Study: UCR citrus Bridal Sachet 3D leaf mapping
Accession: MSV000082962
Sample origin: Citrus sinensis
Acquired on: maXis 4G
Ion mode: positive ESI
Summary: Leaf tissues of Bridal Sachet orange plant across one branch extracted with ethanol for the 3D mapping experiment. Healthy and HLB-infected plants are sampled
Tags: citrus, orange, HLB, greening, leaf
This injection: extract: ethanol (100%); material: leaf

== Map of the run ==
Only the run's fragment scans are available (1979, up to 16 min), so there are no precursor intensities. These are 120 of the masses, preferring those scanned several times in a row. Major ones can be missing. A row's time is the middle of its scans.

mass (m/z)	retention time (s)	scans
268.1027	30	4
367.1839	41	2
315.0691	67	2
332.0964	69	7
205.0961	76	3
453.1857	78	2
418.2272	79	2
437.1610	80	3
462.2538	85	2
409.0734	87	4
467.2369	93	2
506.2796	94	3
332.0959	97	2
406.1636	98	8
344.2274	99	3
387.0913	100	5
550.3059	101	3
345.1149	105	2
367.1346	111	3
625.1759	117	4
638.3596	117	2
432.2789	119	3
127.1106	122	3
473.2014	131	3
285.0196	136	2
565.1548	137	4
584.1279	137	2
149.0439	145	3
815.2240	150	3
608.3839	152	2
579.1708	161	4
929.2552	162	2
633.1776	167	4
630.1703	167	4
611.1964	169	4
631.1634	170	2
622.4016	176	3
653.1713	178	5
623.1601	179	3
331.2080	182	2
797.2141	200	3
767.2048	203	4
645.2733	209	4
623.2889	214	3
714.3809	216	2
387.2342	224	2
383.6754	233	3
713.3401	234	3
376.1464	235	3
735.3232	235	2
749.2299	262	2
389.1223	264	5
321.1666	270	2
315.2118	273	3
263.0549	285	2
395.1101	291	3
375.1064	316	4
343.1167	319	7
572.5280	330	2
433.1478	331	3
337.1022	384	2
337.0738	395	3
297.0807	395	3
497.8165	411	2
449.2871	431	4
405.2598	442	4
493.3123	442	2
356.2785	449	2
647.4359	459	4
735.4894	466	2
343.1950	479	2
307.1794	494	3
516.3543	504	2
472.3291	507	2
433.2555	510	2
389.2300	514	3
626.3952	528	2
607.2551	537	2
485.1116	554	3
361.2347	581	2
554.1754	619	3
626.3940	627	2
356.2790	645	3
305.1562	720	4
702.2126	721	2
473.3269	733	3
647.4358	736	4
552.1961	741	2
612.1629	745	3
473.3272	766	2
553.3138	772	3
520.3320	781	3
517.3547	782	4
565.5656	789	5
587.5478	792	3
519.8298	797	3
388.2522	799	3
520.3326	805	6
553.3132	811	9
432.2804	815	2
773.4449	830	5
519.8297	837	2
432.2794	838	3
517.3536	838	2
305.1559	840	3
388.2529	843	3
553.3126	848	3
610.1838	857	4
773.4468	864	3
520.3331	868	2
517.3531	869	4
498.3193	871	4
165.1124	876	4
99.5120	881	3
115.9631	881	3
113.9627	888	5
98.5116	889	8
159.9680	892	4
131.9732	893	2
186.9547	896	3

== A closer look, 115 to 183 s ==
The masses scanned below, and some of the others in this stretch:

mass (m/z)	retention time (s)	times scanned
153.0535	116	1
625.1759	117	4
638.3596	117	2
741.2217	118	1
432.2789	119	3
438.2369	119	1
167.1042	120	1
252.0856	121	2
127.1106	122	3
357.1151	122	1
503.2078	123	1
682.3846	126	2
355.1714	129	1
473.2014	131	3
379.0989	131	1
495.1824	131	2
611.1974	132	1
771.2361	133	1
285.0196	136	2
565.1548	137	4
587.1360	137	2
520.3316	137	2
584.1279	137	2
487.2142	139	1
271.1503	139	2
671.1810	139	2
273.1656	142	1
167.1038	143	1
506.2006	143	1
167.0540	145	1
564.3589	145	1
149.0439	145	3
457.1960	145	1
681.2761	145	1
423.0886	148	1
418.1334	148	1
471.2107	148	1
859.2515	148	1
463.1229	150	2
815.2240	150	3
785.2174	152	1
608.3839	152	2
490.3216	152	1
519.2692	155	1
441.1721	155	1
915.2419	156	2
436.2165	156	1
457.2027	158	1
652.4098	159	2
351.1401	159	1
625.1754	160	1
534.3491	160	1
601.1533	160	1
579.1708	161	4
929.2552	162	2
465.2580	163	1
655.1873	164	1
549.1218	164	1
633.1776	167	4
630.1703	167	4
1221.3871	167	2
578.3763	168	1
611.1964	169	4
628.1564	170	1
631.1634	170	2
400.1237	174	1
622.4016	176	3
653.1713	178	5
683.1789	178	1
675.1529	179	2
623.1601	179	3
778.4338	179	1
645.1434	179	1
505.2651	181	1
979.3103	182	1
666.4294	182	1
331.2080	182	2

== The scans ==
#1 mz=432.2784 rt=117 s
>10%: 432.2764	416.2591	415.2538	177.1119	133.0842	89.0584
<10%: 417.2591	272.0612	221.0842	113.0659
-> Likely Nonaethylene glycol, OCCOCCOCCOCCOCCOCCOCCOCCOCCO (C18H38O10, [M+NH4]+).
Ranked candidates for C18H38O10 [M+NH4]+:
- Nonaethylene glycol, OCCOCCOCCOCCOCCOCCOCCOCCOCCO, p=82%
- not listed, p=18%
Peak assignments:
- 432.2764 = C18H42NO10+ precursor
- 415.2538 = C18H39O10+
- 177.1119 = C8H17O4+ (*CCOCCOCCOCCO)
- 133.0842 = C6H13O3+ (*CCOCCOCCO)
- 89.0584 = C4H9O2+ (*CCOCCO)

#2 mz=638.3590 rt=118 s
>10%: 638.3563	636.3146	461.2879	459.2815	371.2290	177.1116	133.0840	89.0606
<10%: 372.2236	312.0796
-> The ion is C26H56NO16+. This scan alone may not settle the call.
Peak assignments:
- 638.3563 = C26H56NO16+ precursor
- 372.2236 = C15H34NO9+
- 371.2290 = C16H35O9+
- 177.1116 = C8H17O4+
- 133.0840 = C6H13O3+
- 89.0606 = C4H9O2+

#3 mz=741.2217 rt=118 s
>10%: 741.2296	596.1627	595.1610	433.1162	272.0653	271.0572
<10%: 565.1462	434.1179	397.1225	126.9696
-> C33H41O19+; most likely C33H40O19 as [M+H]+. No structure assigned.
Peak assignments:
- 741.2296 = C33H41O19+ precursor
- 595.1610 = C27H31O15+
- 433.1162 = C14H25O15+
- 397.1225 = C29H17O2+
- 271.0572 = C15H11O5+

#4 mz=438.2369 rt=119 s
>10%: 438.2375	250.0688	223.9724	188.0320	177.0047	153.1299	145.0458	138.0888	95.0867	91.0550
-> Small ions: 95.0867 C7H11+.

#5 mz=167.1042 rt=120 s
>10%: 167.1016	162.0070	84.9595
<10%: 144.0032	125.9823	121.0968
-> Ion formula probably C6H11N6+. This scan alone may not settle the call.

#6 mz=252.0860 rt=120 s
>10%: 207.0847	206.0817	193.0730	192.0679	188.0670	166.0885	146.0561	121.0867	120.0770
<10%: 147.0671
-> Likely n-carboxyacetyl-d-phenylalanine, O=C(O)CC(=O)NC(Cc1ccccc1)C(=O)O (C12H13NO5, [M+H]+). Likely class: Carboxylic acids and derivatives.
Ranked candidates for C12H13NO5 [M+H]+:
- n-carboxyacetyl-d-phenylalanine, O=C(O)CC(=O)NC(Cc1ccccc1)C(=O)O, p=71%
- not listed, p=29%
Peak assignments:
- 206.0817 = C11H12NO3+

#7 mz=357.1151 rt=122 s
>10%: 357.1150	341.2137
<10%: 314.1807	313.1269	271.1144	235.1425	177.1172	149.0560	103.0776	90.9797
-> Ion formula probably C14H22NaO9+. Another ion of the same compound would help confirm this.

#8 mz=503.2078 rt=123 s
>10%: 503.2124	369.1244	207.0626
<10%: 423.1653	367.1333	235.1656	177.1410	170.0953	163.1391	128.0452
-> The ion is C21H36NaO12+. Another ion of the same compound would help confirm this.

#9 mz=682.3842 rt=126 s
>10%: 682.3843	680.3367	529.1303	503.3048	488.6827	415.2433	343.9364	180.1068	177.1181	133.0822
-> The ion is C28H60NO17+. This scan alone may not settle the call.

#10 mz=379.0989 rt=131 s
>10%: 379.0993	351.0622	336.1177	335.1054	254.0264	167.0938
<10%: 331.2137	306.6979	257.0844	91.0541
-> Ion formula probably C16H20NaO9+. Another ion of the same compound would help confirm this.

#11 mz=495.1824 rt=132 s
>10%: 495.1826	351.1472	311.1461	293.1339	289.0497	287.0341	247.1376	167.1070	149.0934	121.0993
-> Ion formula probably C24H31O11+. This scan alone may not settle the call.

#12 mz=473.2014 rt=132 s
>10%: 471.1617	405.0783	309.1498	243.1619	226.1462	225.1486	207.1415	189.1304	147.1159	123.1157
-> Ion formula probably C22H33O11+. Much of the strong signal is not assigned to this ion.

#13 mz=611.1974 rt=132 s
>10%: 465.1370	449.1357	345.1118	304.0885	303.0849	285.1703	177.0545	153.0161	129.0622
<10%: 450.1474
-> [M+H]+ of C28H34O15; a weak lead is Neohesperidin, COc1ccc(C2CC(=O)c3c(O)cc(OC4OC(CO)C(O)C(O)C4OC4OC(C)C(O)C(O)C4O)cc3O2)cc1O or something close to it.
Peak assignments:
- 465.1370 = C22H25O11+
- 303.0849 = C16H15O6+
- 285.1703 = C15H25O5+
- 177.0545 = C10H9O3+
- 153.0161 = C7H5O4+

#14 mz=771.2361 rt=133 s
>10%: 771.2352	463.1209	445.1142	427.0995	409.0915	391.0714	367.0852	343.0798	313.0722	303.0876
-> [M+H]+ of C34H42O20; a weak lead is 7-O-[alpha-rhamnosyl-(1->2)-glucosyl]isoscoparin, COc1cc(-c2cc(=O)c3c(O)c(C4OC(CO)C(O)C(O)C4O)c(OC4OC(CO)C(O)C(O)C4OC4OC(C)C(O)C(O)C4O)cc3o2)ccc1O or something close to it.
Peak assignments:
- 771.2352 = C34H43O20+ precursor
- 463.1209 = C22H23O11+
- 427.0995 = C22H19O9+
- 409.0915 = C22H17O8+
- 367.0852 = C13H19O12+
- 343.0798 = C18H15O7+
- 313.0722 = C17H13O6+
- 303.0876 = C16H15O6+

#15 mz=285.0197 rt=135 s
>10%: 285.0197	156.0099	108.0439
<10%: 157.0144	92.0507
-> Likely Sulfachloropyridazine, Nc1ccc(S(=O)(=O)Nc2ccc(Cl)nn2)cc1 (C10H9ClN4O2S, [M+H]+).
Ranked candidates for C10H9ClN4O2S [M+H]+:
- Sulfachloropyridazine, Nc1ccc(S(=O)(=O)Nc2ccc(Cl)nn2)cc1, p=90%
- Sulfaclozine, Nc1ccc(S(=O)(=O)Nc2cncc(Cl)n2)cc1, p=4%
- not listed, p=6%
Peak assignments:
- 285.0197 = C10H10ClN4O2S+ precursor
- 156.0099 = C6H6NO2S+ (*S(=O)(=O)c1ccc(N)cc1)
- 108.0439 = C6H6NO+
- 92.0507 = C6H6N+ (*c1ccc(N)cc1)

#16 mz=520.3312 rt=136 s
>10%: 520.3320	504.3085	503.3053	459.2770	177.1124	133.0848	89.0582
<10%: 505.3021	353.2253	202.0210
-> Likely undecaethylene glycol, OCCOCCOCCOCCOCCOCCOCCOCCOCCOCCOCCO (C22H46O12, [M+NH4]+). Likely class: Organooxygen compounds.
Ranked candidates for C22H46O12 [M+NH4]+:
- undecaethylene glycol, OCCOCCOCCOCCOCCOCCOCCOCCOCCOCCOCCO, p=79%
- not listed, p=21%
Peak assignments:
- 503.3053 = C22H47O12+
- 459.2770 = C20H43O11+ (*OCCOCCOCCOCCOCCOCCOCCOCCOCCOCCO)
- 177.1124 = C8H17O4+ (*CCOCCOCCOCCO)
- 133.0848 = C6H13O3+ (*CCOCCOCCO)
- 89.0582 = C4H9O2+ (*CCOCCO)

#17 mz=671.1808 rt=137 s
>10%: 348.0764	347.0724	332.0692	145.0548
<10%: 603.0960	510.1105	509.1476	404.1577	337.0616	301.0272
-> [M+H]+ of C29H34O18; a weak lead is COc1cc(-c2oc3cc(O)c(OC)c(O)c3c(=O)c2OC2OC(CO)C(O)C(O)C2OC2OC(CO)C(O)C(O)C2O)ccc1O or something close to it.
Peak assignments:
- 509.1476 = C20H29O15+
- 347.0724 = C17H15O8+

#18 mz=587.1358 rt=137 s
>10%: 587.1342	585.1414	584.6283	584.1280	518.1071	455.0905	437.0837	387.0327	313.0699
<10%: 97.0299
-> Ion formula probably C26H28NaO14+.
Peak assignments:
- 587.1342 = C26H28NaO14+ precursor
- 455.0905 = C21H20NaO10+

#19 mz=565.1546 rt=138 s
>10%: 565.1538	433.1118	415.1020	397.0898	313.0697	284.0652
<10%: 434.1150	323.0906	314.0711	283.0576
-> C26H29O14+; most likely C26H28O14 as [M+H]+. No structure assigned. Likely class: Flavonoids.
Ranked candidates for C26H28O14 [M+H]+:
- Isovitexin 2''-O-arabinoside, O=c1cc(-c2ccc(O)cc2)oc2cc(O)c(C3OC(CO)C(O)C(O)C3OC3OCC(O)C(O)C3O)c(O)c12, p=10%
- O=c1cc(-c2ccc(O)cc2)oc2c(C3OC(CO)C(O)C(O)C3OC3OCC(O)C(O)C3O)c(O)cc(O)c12, p=6%
- O=c1cc(-c2ccc(O)cc2)oc2c(C3OC(CO)C(O)C(O)C3OC3OC(CO)C(O)C3O)c(O)cc(O)c12, p=4%
- not listed, p=80%
Peak assignments:
- 565.1538 = C26H29O14+ precursor
- 433.1118 = C21H21O10+
- 415.1020 = C21H19O9+
- 397.0898 = C21H17O8+
- 323.0906 = C19H15O5+
- 313.0697 = C17H13O6+
- 283.0576 = C16H11O5+

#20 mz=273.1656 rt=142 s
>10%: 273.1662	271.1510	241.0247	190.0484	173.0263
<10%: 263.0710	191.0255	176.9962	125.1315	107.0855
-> The ion is C12H26NaO5+. Another ion of the same compound would help confirm this.

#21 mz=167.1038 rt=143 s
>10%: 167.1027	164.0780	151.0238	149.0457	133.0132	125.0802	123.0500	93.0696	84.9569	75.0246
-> Ion formula probably C6H11N6+.

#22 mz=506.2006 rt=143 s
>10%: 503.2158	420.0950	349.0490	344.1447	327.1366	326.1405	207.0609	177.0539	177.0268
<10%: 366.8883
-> C25H32NO10+; most likely C25H31NO10 as [M+H]+. No structure assigned. This scan alone may not settle the call.
Peak assignments:
- 420.0950 = C19H18NO10+
- 327.1366 = C23H19O2+
- 177.0539 = C10H9O3+

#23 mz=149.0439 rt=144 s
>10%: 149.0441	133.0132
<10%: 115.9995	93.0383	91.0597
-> Ion formula probably C5H9O5+. This scan alone may not settle the call.

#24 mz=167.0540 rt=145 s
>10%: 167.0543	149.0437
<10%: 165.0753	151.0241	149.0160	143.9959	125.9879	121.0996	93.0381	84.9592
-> Ion formula probably C5H11O6+.
Ranked candidates for C5H10O6 [M+H]+:
- Xylonic acid, O=C(O)C(O)C(O)C(O)CO, p=50%
- not listed, p=50%
Peak assignments:
- 167.0543 = C5H11O6+ precursor
- 151.0241 = C4H7O6+
- 149.0437 = C5H9O5+

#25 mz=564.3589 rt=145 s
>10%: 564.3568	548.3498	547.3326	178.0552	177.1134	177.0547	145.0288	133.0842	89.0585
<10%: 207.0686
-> Likely dodecaethylene glycol, OCCOCCOCCOCCOCCOCCOCCOCCOCCOCCOCCOCCO (C24H50O13, [M+NH4]+). This scan alone may not settle the call.
Ranked candidates for C24H50O13 [M+NH4]+:
- dodecaethylene glycol, OCCOCCOCCOCCOCCOCCOCCOCCOCCOCCOCCOCCO, p=78%
- not listed, p=22%
Peak assignments:
- 564.3568 = C24H54NO13+ precursor
- 547.3326 = C24H51O13+
- 177.0547 = C10H9O3+
- 145.0288 = C9H5O2+
- 133.0842 = C6H13O3+ (*CCOCCOCCO)
- 89.0585 = C4H9O2+ (*CCOCCO)

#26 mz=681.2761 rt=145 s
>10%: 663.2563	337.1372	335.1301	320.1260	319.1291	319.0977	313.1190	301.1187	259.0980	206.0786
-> Ion formula probably C33H45O15+.
Peak assignments:
- 663.2563 = C33H43O14+
- 335.1301 = C14H23O9+
- 319.1291 = C21H19O3+
- 319.0977 = C20H15O4+
- 313.1190 = C22H17O2+
- 301.1187 = C21H17O2+
- 259.0980 = C15H15O4+

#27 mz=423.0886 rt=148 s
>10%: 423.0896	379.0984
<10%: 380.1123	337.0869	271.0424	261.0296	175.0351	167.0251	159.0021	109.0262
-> Ion formula probably C17H20NaO11+.
Peak assignments:
- 423.0896 = C17H20NaO11+ precursor
- 379.0984 = C16H20NaO9+
- 337.0869 = C14H18NaO8+
- 175.0351 = C8H8NaO3+
- 109.0262 = C4H6NaO2+

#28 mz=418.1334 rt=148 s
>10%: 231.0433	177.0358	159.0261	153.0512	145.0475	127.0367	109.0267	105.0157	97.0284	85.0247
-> Ion formula probably C17H24NO11+. This scan alone may not settle the call. Much of the strong signal is not assigned to this ion.

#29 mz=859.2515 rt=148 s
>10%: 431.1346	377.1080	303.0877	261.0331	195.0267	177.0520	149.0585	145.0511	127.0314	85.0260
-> Ion formula probably C37H47O23+.
Peak assignments:
- 377.1080 = C15H21O11+
- 303.0877 = C16H15O6+
- 195.0267 = C9H7O5+
- 149.0585 = C9H9O2+

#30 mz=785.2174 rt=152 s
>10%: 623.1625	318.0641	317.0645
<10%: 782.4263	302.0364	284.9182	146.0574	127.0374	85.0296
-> C34H41O21+; most likely C34H40O21 as [M+H]+. No structure assigned.
Peak assignments:
- 317.0645 = C16H13O7+
- 127.0374 = C6H7O3+
- 85.0296 = C4H5O2+

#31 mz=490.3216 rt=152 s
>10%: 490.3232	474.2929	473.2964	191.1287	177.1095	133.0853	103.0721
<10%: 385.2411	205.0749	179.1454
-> Ion formula probably C21H48NO11+. This scan alone may not settle the call.
Peak assignments:
- 490.3232 = C21H48NO11+ precursor
- 474.2929 = C20H44NO11+
- 473.2964 = C21H45O11+
- 385.2411 = C17H37O9+
- 191.1287 = C9H19O4+
- 133.0853 = C6H13O3+

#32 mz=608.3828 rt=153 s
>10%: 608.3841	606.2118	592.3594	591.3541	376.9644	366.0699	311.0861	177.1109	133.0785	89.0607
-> The ion is C26H58NO14+. This scan alone may not settle the call.

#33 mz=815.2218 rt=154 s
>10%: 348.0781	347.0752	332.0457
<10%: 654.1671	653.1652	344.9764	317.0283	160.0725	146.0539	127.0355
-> Ion formula probably C35H43O22+.
Peak assignments:
- 653.1652 = C29H33O17+
- 347.0752 = C17H15O8+
- 317.0283 = C15H9O8+

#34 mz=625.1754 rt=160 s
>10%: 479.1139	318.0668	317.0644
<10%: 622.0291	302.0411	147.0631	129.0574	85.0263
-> Level 3: C28H32O16 | [M+H]+ | isorhamnetin-3-O-rutinoside or isomer | COc1cc(-c2oc3cc(O)cc(O)c3c(=O)c2OC2OC(COC3OC(C)C(O)C(O)C3O)C(O)C(O)C2O)ccc1O Ambiguous: Isorhamnetin 3-O-neohesperidoside (COc1cc(-c2oc3cc(O)cc(O)c3c(=O)c2OC2OC(CO)C(O)C(O)C2OC2OC(C)C(O)C(O)C2O)ccc1O) fits too.
Peak assignments:
- 317.0644 = C16H13O7+

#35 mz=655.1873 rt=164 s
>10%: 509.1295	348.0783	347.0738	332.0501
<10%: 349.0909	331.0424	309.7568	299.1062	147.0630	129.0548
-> The ion is C29H35O17+.
Peak assignments:
- 509.1295 = C23H25O13+
- 349.0909 = C17H17O8+
- 347.0738 = C17H15O8+
- 331.0424 = C16H11O8+
- 299.1062 = C21H15O2+
- 129.0548 = C6H9O3+

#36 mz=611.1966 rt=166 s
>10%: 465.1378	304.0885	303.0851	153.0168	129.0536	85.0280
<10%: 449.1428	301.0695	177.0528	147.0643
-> [M+H]+, C28H34O15, COc1ccc(C2CC(=O)c3c(O)cc(OC4OC(COC5OC(C)C(O)C(O)C5O)C(O)C(O)C4O)cc3O2)cc1O, Hesperidin [level 2] Ambiguous: 7-[(2-O-alpha-L-Rhamnopyranosyl-beta-D-glucopyranosyl)oxy]-4',5-dihydroxy-3'-methoxyflavanone (COc1cc(C2CC(=O)c3c(O)cc(OC4OC(CO)C(O)C(O)C4OC4OC(C)C(O)C(O)C4O)cc3O2)ccc1O) fits too.
Peak assignments:
- 465.1378 = C22H25O11+
- 449.1428 = C22H25O10+
- 303.0851 = C16H15O6+
- 177.0528 = C10H9O3+
- 153.0168 = C7H5O4+
- 147.0643 = C6H11O4+
- 129.0536 = C6H9O3+
- 85.0280 = C4H5O2+

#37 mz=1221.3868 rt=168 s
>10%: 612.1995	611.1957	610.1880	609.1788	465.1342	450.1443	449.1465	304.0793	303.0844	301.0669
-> Elutes with scan 36, and the two masses fit one molecule, C28H34O15, as [M+H]+ there and [2M+H]+ here. So this ion is probably C56H69O30+.
Ranked candidates for C28H34O15 [2M+H]+:
- Hesperidin, COc1ccc(C2CC(=O)c3c(O)cc(OC4OC(COC5OC(C)C(O)C(O)C5O)C(O)C(O)C4O)cc3O2)cc1O, p=12%
- Neohesperidin, COc1ccc(C2CC(=O)c3c(O)cc(OC4OC(CO)C(O)C(O)C4OC4OC(C)C(O)C(O)C4O)cc3O2)cc1O, p=3%
- not listed, p=85%
Peak assignments:
- 303.0844 = C16H15O6+
- 301.0669 = C16H13O6+

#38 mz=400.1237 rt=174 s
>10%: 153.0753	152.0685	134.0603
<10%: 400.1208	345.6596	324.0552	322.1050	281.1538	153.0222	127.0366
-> C17H22NO10+; most likely C17H21NO10 as [M+H]+. No structure assigned.
Ranked candidates for C17H21NO10 [M+H]+:
- CNc1ccccc1C(=O)OC1OC(COC(=O)CC(=O)O)C(O)C(O)C1O (in silico), p=14%
- not listed, p=86%
Peak assignments:
- 400.1208 = C17H22NO10+ precursor
- 153.0753 = C5H13O5+
- 152.0685 = C8H10NO2+
- 134.0603 = C8H8NO+

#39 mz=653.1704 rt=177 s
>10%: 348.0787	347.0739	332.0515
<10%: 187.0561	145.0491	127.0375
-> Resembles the [M+H]+ spectrum of Spinacetin 3-gentiobioside (COc1cc(-c2oc3cc(O)c(OC)c(O)c3c(=O)c2OC2OC(COC3OC(CO)C(O)C(O)C3O)C(O)C(O)C2O)ccc1O, m/z 671.1818); the precursor differs by -H2O. (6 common, 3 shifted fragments) That gives C29H33O17+. The formula is firmer than the structure.
Peak assignments:
- 347.0739 = C17H15O8+
- 145.0491 = C6H9O4+
- 127.0375 = C6H7O3+

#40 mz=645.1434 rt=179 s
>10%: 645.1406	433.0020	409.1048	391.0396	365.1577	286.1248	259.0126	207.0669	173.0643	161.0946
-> Ion formula probably C28H30NaO16+. This scan alone may not settle the call.
Peak assignments:
- 645.1406 = C28H30NaO16+ precursor
- 409.1048 = C26H17O5+
- 391.0396 = C19H12NaO8+

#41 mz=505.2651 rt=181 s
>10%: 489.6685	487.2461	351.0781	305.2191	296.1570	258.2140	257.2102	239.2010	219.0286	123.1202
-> Ion formula probably C24H41O11+. This scan alone may not settle the call.
Peak assignments:
- 257.2102 = C15H29O3+
- 239.2010 = C15H27O2+
- 219.0286 = C11H7O5+

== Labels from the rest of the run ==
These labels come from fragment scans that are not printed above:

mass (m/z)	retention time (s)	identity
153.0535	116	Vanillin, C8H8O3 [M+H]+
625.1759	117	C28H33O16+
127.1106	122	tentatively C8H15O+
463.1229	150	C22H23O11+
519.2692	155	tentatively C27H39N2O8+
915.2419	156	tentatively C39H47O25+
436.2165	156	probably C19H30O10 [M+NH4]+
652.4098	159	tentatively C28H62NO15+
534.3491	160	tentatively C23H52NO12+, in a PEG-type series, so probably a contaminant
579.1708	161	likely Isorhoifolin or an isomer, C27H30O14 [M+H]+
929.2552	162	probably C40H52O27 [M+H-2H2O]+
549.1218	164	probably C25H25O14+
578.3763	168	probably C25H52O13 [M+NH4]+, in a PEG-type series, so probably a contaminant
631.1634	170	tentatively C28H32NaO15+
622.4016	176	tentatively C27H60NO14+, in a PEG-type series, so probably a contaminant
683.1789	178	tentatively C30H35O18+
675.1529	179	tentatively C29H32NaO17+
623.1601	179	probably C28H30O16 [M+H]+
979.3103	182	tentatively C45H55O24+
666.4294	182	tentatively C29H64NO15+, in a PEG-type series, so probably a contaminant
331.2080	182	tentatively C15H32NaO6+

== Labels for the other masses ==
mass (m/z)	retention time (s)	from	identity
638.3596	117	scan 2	probably C26H56NO16+
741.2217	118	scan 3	probably C33H40O19 [M+H]+
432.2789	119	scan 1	likely Nonaethylene glycol, C18H38O10 [M+NH4]+, usually a lab contaminant
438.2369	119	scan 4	unassigned
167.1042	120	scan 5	tentatively C6H11N6+
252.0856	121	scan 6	likely n-carboxyacetyl-d-phenylalanine, C12H13NO5 [M+H]+
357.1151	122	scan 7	tentatively C14H22NaO9+
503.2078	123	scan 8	probably C21H36NaO12+
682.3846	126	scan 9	probably C28H60NO17+
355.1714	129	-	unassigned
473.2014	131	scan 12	tentatively C22H33O11+ (the spectrum may be mixed)
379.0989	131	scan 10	tentatively C16H20NaO9+
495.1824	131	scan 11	tentatively C24H31O11+
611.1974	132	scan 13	tentatively Neohesperidin or an isomer, C28H34O15 [M+H]+
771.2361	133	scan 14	tentatively 7-O-[alpha-rhamnosyl-(1->2)-glucosyl]isoscoparin or an isomer, C34H42O20 [M+H]+
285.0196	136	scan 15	likely Sulfachloropyridazine, C10H9ClN4O2S [M+H]+, often an added standard
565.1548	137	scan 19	probably C26H28O14 [M+H]+
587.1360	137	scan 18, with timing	probably [M+Na]+ of the molecule that gives 565.1548 (C26H28O14)
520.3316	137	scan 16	likely undecaethylene glycol, C22H46O12 [M+NH4]+, usually a lab contaminant
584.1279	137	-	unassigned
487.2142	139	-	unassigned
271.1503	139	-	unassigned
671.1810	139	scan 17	tentatively COc1cc(-c2oc3cc(O)c(OC)c(O)c3c(=O)c2OC2OC(CO)C(O)C(O)C2OC2OC(CO)C(O)C(O)C2O)ccc1O or an isomer, C29H34O18 [M+H]+
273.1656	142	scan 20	probably C12H26NaO5+
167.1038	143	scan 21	tentatively C6H11N6+
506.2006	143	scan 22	probably C25H31NO10 [M+H]+
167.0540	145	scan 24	tentatively C5H11O6+
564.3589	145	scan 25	likely dodecaethylene glycol, C24H50O13 [M+NH4]+, usually a lab contaminant
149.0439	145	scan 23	tentatively C5H9O5+
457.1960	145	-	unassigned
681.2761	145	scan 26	tentatively C33H45O15+
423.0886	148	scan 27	tentatively C17H20NaO11+
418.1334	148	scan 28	tentatively C17H24NO11+ (the spectrum may be mixed)
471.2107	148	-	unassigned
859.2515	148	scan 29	tentatively C37H47O23+
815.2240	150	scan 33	tentatively C35H43O22+
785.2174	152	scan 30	probably C34H40O21 [M+H]+
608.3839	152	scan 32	probably C26H58NO14+
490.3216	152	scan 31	tentatively C21H48NO11+, in a PEG-type series, so probably a contaminant
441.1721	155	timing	probably [M+Na]+ of the molecule that gives 436.2165 (C19H30O10)
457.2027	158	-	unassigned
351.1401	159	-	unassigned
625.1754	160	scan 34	tentatively isorhamnetin-3-O-rutinoside or an isomer, C28H32O16 [M+H]+
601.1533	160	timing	probably [M+Na]+ of the molecule that gives 579.1708 (likely Isorhoifolin or an isomer)
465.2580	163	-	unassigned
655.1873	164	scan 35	C29H35O17+
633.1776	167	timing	probably [M+Na]+ of the molecule that gives 611.1964 (putatively Hesperidin or an isomer)
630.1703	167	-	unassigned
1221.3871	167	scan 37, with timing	probably [2M+H]+ of the molecule that gives 611.1964 (putatively Hesperidin or an isomer)
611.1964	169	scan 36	putatively Hesperidin or an isomer, C28H34O15 [M+H]+
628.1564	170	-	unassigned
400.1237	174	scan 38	probably C17H21NO10 [M+H]+
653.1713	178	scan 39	C29H33O17+
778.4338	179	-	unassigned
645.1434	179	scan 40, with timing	probably [M+Na]+ of the molecule that gives 623.1601 (C28H30O16)
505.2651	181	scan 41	tentatively C24H41O11+

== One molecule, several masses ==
- At 137 s, 2 masses probably come from one molecule, C26H28O14: 565.1548 [M+H]+ and 587.1360 [M+Na]+.
- At 156 s, 2 masses probably come from one molecule, C19H30O10: 436.2165 [M+NH4]+ and 441.1721 [M+Na]+.
- At 161 s, 2 masses probably come from one molecule, likely Isorhoifolin or an isomer (C27H30O14): 579.1708 [M+H]+ and 601.1533 [M+Na]+.
- At 169 s, 3 masses probably come from one molecule, putatively Hesperidin or an isomer (C28H34O15): 611.1964 [M+H]+, 633.1776 [M+Na]+ and 1221.3871 [2M+H]+.
- At 179 s, 2 masses probably come from one molecule, C28H30O16: 623.1601 [M+H]+ and 645.1434 [M+Na]+.